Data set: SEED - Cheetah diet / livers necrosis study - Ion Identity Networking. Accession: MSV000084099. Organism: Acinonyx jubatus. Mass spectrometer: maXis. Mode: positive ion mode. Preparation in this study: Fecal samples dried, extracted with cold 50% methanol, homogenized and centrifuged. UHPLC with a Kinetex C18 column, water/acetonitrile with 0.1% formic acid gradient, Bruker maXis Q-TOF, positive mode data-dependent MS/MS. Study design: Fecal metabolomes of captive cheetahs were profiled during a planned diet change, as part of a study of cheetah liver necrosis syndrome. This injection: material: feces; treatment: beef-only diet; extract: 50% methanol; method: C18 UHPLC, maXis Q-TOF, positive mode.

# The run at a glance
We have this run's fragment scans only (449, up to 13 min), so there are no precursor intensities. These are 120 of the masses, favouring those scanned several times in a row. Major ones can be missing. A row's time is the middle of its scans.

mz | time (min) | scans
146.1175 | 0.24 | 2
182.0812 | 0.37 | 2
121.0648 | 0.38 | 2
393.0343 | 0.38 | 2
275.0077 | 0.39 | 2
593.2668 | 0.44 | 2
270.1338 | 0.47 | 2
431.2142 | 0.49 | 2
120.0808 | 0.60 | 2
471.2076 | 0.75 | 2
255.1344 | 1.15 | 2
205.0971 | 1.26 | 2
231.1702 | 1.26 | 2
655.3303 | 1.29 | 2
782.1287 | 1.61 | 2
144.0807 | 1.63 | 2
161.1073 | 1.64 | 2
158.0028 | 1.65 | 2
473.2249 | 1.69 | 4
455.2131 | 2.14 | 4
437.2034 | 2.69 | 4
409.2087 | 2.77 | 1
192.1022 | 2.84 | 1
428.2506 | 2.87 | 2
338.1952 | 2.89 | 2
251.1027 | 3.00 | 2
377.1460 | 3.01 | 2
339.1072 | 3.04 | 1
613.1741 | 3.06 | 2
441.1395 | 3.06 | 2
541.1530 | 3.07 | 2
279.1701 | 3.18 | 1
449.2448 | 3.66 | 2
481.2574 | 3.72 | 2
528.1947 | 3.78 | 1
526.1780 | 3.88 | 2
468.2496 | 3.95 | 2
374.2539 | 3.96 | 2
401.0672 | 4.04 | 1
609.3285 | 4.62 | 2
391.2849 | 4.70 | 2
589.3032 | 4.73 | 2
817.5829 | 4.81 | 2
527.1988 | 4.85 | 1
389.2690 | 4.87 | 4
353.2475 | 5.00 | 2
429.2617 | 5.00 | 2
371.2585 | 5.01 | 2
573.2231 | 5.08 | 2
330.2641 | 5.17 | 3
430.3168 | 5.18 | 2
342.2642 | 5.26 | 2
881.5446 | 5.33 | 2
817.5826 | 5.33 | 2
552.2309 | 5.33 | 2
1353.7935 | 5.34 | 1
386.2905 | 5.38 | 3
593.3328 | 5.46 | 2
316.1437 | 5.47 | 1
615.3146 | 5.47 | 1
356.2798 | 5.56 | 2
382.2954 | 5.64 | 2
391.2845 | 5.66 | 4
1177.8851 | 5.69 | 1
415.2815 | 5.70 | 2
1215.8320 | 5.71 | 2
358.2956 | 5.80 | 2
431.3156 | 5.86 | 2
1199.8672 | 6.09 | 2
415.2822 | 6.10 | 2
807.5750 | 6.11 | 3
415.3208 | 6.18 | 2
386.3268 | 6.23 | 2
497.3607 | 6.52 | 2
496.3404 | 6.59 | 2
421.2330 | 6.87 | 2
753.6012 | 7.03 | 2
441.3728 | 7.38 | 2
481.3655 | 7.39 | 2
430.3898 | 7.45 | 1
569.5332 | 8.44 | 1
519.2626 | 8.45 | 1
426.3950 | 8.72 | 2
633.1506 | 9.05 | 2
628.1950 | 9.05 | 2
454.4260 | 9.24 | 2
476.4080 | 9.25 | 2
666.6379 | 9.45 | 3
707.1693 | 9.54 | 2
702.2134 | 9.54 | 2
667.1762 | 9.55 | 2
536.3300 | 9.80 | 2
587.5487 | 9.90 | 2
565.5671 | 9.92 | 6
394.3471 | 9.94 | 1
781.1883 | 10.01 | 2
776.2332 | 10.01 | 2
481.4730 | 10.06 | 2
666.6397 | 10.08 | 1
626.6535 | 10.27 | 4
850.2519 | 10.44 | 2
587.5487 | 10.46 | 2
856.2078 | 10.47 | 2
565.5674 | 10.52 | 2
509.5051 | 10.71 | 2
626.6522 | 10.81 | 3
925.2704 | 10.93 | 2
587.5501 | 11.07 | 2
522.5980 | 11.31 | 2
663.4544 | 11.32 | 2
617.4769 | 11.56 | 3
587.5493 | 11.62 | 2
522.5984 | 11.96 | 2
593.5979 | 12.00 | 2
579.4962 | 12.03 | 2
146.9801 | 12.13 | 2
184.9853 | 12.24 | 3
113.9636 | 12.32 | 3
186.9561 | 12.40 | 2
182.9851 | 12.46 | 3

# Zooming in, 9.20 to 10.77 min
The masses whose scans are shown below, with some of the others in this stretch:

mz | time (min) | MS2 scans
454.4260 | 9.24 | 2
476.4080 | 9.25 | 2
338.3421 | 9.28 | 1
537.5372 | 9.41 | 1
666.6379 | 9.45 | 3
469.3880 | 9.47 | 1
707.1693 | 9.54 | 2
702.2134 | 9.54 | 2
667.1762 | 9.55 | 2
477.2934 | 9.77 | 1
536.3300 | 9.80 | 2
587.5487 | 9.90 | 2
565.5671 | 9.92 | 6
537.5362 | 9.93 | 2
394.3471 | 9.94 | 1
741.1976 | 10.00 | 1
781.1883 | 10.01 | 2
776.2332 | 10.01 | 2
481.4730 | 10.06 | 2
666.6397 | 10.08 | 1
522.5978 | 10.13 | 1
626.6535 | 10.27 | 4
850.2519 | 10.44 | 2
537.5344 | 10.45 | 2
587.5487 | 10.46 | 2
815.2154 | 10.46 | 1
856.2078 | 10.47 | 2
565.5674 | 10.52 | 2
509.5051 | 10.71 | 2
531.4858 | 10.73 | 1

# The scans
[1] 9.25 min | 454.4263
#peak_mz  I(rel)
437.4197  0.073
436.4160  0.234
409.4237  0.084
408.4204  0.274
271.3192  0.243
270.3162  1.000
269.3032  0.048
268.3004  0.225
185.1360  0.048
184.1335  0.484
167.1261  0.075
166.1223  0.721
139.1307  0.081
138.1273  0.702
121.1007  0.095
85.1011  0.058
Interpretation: [M+H]+ of C28H55NO3; a weak lead is 10-(octadecylamino)-10-oxodecanoic acid, CCCCCCCCCCCCCCCCCCNC(=O)CCCCCCCCC(=O)O or something close to it. Confidence 0.69.
Annotated peaks: 85.1011 = C6H13+; 121.1007 = C9H13+; 138.1273 = C9H16N+; 166.1223 = C10H16NO+; 184.1335 = C10H18NO2+; 268.3004 = C18H38N+ (loss of C10H18O3); 270.3162 = C18H40N+ (loss of C10H16O3); 408.4204 = C27H54NO+ (loss of CH2O2); 436.4160 = C28H54NO2+ (loss of H2O)

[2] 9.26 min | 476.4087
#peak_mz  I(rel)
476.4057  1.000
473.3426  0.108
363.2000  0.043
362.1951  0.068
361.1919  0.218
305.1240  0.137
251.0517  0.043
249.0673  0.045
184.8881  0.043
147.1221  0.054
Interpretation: Comes out with scan 1, and the two masses fit one molecule, C28H55NO3, as [M+H]+ there and [M+Na]+ here. The ion is then C28H55NNaO3+.

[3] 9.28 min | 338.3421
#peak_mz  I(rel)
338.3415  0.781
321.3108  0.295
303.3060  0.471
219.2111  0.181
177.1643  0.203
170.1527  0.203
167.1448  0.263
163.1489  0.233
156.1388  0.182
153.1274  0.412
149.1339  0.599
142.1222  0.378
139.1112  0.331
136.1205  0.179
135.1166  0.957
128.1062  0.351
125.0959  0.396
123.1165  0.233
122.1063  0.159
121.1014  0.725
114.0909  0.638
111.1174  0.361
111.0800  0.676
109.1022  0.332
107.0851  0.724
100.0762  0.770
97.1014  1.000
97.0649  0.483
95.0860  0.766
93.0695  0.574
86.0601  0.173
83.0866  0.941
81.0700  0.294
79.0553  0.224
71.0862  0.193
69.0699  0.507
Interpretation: Ion C22H44NO+, likely [M+H]+ of C22H43NO; structure open. Confidence 0.96. Likely class: Fatty Acyls.
Annotated peaks: 69.0699 = C5H9+; 71.0862 = C5H11+; 81.0700 = C6H9+; 86.0601 = C4H8NO+; 93.0695 = C7H9+; 95.0860 = C7H11+; 97.0649 = C6H9O+; 97.1014 = C7H13+; 100.0762 = C5H10NO+; 107.0851 = C8H11+; 109.1022 = C8H13+; 111.0800 = C7H11O+; 111.1174 = C8H15+; 114.0909 = C6H12NO+; 121.1014 = C9H13+; 123.1165 = C9H15+; 125.0959 = C8H13O+; 128.1062 = C7H14NO+; 135.1166 = C10H15+; 139.1112 = C9H15O+ (loss of C13H29N); 142.1222 = C8H16NO+ (loss of C14H28); 153.1274 = C10H17O+ (loss of C12H27N); 156.1388 = C9H18NO+ (loss of C13H26); 163.1489 = C12H19+; 177.1643 = C13H21+; 338.3415 = C22H44NO+ (precursor)

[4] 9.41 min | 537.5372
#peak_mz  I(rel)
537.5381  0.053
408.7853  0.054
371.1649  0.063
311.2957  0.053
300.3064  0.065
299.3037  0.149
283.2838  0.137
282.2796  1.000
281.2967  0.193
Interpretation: [M+H]+ of C34H68N2O2; a weak lead is N-[2-(hexadecanoylamino)ethyl]hexadecanamide, CCCCCCCCCCCCCCCC(=O)NCCNC(=O)CCCCCCCCCCCCCCC or something close to it. A better scan would help confirm this. Confidence 0.68.
Annotated peaks: 282.2796 = C18H36NO+; 311.2957 = C20H39O2+; 537.5381 = C34H69N2O2+ (precursor)

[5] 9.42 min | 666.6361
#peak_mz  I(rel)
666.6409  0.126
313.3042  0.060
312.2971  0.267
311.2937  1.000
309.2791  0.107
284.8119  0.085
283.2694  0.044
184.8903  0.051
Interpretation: Reads as siloxane background ion. A better scan would help confirm this. Confidence 0.93.

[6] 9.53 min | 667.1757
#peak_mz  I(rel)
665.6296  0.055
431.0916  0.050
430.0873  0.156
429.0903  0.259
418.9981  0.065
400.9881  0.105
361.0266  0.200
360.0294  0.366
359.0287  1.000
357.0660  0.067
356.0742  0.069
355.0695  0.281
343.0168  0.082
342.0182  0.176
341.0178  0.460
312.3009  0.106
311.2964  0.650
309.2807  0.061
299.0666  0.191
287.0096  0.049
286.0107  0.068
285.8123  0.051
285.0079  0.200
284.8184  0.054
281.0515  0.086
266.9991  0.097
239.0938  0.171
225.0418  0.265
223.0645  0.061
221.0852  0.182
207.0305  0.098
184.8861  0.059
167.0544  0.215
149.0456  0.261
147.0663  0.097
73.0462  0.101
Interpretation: Reads as siloxane background ion. Confidence 0.95.

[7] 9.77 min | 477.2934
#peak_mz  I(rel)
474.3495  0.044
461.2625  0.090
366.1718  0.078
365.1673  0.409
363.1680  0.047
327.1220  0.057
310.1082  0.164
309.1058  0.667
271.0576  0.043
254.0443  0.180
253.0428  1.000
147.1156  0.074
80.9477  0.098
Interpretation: Tentative formulas, best first: C24H42N2NaO6+, score 0.25.

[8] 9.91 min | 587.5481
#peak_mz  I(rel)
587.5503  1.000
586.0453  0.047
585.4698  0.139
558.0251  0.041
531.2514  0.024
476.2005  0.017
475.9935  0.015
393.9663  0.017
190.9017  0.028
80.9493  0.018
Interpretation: Composition C36H72N2NaO2+; not identified further. Another ion of the same compound would help confirm this.

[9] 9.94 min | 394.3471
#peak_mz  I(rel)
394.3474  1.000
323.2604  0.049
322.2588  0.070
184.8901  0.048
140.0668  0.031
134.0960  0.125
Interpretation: Tentatively DODPA, CC(C)(C)CC(C)(C)c1ccc(Nc2ccc(C(C)(C)CC(C)(C)C)cc2)cc1 (C28H43N, [M+H]+). Confidence 0.56. Likely class: Benzene and substituted derivatives.
Candidates for C28H43N [M+H]+, with the chance of each: 0.56 DODPA, CC(C)(C)CC(C)(C)c1ccc(Nc2ccc(C(C)(C)CC(C)(C)C)cc2)cc1; 0.03 CCC(C)(C)C(C)(C)c1ccc(Nc2ccc(C(C)(C)C(C)(C)CC)cc2)cc1; 0.41 other
Annotated peaks: 134.0960 = C9H12N+; 323.2604 = C23H33N+•; 394.3474 = C28H44N+ (precursor)

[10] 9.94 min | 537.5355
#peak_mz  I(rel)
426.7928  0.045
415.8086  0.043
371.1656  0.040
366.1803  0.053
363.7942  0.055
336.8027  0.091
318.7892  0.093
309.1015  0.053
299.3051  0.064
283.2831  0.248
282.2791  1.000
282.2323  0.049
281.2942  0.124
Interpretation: [M+H]+ of C34H68N2O2; a weak lead is N-[2-(hexadecanoylamino)ethyl]hexadecanamide, CCCCCCCCCCCCCCCC(=O)NCCNC(=O)CCCCCCCCCCCCCCC or something close to it. Confidence 0.63. Likely class: Fatty Acyls.
Annotated peaks: 281.2942 = C18H37N2+; 282.2791 = C18H36NO+; 299.3051 = C18H39N2O+

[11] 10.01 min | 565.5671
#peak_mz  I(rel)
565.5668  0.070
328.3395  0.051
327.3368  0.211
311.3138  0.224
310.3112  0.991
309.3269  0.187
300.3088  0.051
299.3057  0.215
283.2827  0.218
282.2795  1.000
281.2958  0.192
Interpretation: [M+H]+ of C36H72N2O2; probably N-[2-(hexadecanoylamino)ethyl]octadecanamide, CCCCCCCCCCCCCCCCCC(=O)NCCNC(=O)CCCCCCCCCCCCCCC or a near isomer. Confidence 0.73. Likely class: Fatty Acyls.
Annotated peaks: 281.2958 = C18H37N2+; 282.2795 = C18H36NO+; 299.3057 = C18H39N2O+; 309.3269 = C20H41N2+; 310.3112 = C20H40NO+; 327.3368 = C20H43N2O+; 565.5668 = C36H73N2O2+ (precursor)

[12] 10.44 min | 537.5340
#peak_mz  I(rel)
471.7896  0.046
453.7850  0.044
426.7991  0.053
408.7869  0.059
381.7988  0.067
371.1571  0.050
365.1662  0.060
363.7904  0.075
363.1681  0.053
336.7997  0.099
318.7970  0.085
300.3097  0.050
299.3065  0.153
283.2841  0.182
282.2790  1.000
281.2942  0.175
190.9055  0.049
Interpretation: [M+H]+ of C34H68N2O2; a weak lead is N-[2-(hexadecanoylamino)ethyl]hexadecanamide, CCCCCCCCCCCCCCCC(=O)NCCNC(=O)CCCCCCCCCCCCCCC or something close to it. Confidence 0.65. Likely class: Fatty Acyls.
Annotated peaks: 281.2942 = C18H37N2+; 282.2790 = C18H36NO+; 299.3065 = C18H39N2O+

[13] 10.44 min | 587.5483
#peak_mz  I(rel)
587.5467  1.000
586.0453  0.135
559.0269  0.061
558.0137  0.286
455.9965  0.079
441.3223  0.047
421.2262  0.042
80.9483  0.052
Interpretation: Composition C36H72N2NaO2+; not identified further. Another ion of the same compound would help confirm this.

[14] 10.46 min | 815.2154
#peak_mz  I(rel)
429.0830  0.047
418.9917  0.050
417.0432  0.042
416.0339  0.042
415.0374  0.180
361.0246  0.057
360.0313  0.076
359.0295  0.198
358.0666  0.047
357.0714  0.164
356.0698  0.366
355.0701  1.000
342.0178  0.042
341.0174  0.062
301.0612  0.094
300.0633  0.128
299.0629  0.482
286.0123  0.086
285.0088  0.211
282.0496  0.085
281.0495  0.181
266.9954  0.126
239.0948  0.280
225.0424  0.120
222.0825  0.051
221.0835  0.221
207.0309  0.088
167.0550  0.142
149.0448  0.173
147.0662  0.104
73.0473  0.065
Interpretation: Fragments with one fitting formula: 149.0448 C5H9O5+, 147.0662 C7H7N4+.

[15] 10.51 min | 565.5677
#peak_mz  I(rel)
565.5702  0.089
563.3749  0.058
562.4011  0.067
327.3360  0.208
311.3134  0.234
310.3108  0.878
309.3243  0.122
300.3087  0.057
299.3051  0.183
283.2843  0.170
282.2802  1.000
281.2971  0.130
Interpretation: Tentative composition C36H73N2O2+. The call may need more than this one scan. Confidence 0.83.
Candidates for C36H72N2O2 [M+H]+, with the chance of each: 0.11 N-[2-(hexadecanoylamino)ethyl]octadecanamide, CCCCCCCCCCCCCCCCCC(=O)NCCNC(=O)CCCCCCCCCCCCCCC; 0.05 CCCCCCCCCCCCCCCC(=O)NCCN(CC)C(=O)CCCCCCCCCCCCCCC (in silico); 0.84 other
Annotated peaks: 282.2802 = C18H36NO+; 299.3051 = C18H39N2O+; 310.3108 = C20H40NO+; 327.3360 = C20H43N2O+; 565.5702 = C36H73N2O2+ (precursor)

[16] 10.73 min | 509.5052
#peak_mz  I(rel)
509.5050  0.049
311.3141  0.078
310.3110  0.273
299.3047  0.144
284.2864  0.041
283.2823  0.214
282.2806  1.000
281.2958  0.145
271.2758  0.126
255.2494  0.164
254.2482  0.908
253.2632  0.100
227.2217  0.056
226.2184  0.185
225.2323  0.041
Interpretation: Composition C32H65N2O2+; not identified further.

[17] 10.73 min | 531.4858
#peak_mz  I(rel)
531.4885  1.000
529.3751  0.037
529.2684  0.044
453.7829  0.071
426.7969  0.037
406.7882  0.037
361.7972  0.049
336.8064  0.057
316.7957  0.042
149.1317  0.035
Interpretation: Composition C32H64N2NaO2+; not identified further. Another ion of the same compound would help confirm this.

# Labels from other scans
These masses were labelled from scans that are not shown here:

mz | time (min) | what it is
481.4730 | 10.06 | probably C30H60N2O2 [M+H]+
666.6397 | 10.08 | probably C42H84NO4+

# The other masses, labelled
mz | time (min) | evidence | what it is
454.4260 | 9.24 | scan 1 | tentatively 10-(octadecylamino)-10-oxodecanoic acid or an isomer, C28H55NO3 [M+H]+, usually a lab contaminant
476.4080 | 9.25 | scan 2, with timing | probably [M+Na]+ of the molecule that gives 454.4260 (tentatively 10-(octadecylamino)-10-oxodecanoic acid or an isomer), usually a lab contaminant
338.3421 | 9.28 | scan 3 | probably C22H43NO [M+H]+
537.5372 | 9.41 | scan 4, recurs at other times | tentatively N-[2-(hexadecanoylamino)ethyl]hexadecanamide or an isomer, C34H68N2O2 [M+H]+, usually a lab contaminant (perhaps background, or a peak's tail)
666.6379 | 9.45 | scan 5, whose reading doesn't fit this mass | not assigned
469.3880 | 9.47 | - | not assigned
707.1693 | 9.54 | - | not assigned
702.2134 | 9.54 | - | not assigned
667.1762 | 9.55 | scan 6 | probably a siloxane background ion
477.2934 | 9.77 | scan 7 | not assigned
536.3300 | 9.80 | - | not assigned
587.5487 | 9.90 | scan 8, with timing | probably [M+Na]+ of the molecule that gives 565.5671 (likely N-[2-(hexadecanoylamino)ethyl]octadecanamide or an isomer), usually a lab contaminant
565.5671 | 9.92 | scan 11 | likely N-[2-(hexadecanoylamino)ethyl]octadecanamide or an isomer, C36H72N2O2 [M+H]+, usually a lab contaminant
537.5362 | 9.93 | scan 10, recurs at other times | tentatively N-[2-(hexadecanoylamino)ethyl]hexadecanamide or an isomer, C34H68N2O2 [M+H]+, usually a lab contaminant (perhaps background, or a peak's tail)
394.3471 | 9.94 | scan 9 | tentatively DODPA, C28H43N [M+H]+, usually a lab contaminant
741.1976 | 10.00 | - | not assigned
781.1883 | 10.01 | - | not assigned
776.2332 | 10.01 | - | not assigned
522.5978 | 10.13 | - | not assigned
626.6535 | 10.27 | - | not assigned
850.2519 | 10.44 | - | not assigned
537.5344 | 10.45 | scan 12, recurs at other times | tentatively N-[2-(hexadecanoylamino)ethyl]hexadecanamide or an isomer, C34H68N2O2 [M+H]+, usually a lab contaminant (perhaps background, or a peak's tail)
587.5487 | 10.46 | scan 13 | probably C36H72N2NaO2+
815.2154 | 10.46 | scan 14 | not assigned
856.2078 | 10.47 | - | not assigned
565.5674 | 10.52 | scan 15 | tentatively C36H73N2O2+
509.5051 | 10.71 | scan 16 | probably C32H65N2O2+
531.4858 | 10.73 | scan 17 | probably C32H64N2NaO2+

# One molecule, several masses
- At 9.24 min, 2 masses probably come from one molecule, tentatively 10-(octadecylamino)-10-oxodecanoic acid or an isomer (C28H55NO3), usually a lab contaminant: 454.4260 [M+H]+ and 476.4080 [M+Na]+.
- At 9.92 min, 2 masses probably come from one molecule, likely N-[2-(hexadecanoylamino)ethyl]octadecanamide or an isomer (C36H72N2O2), usually a lab contaminant: 565.5671 [M+H]+ and 587.5487 [M+Na]+.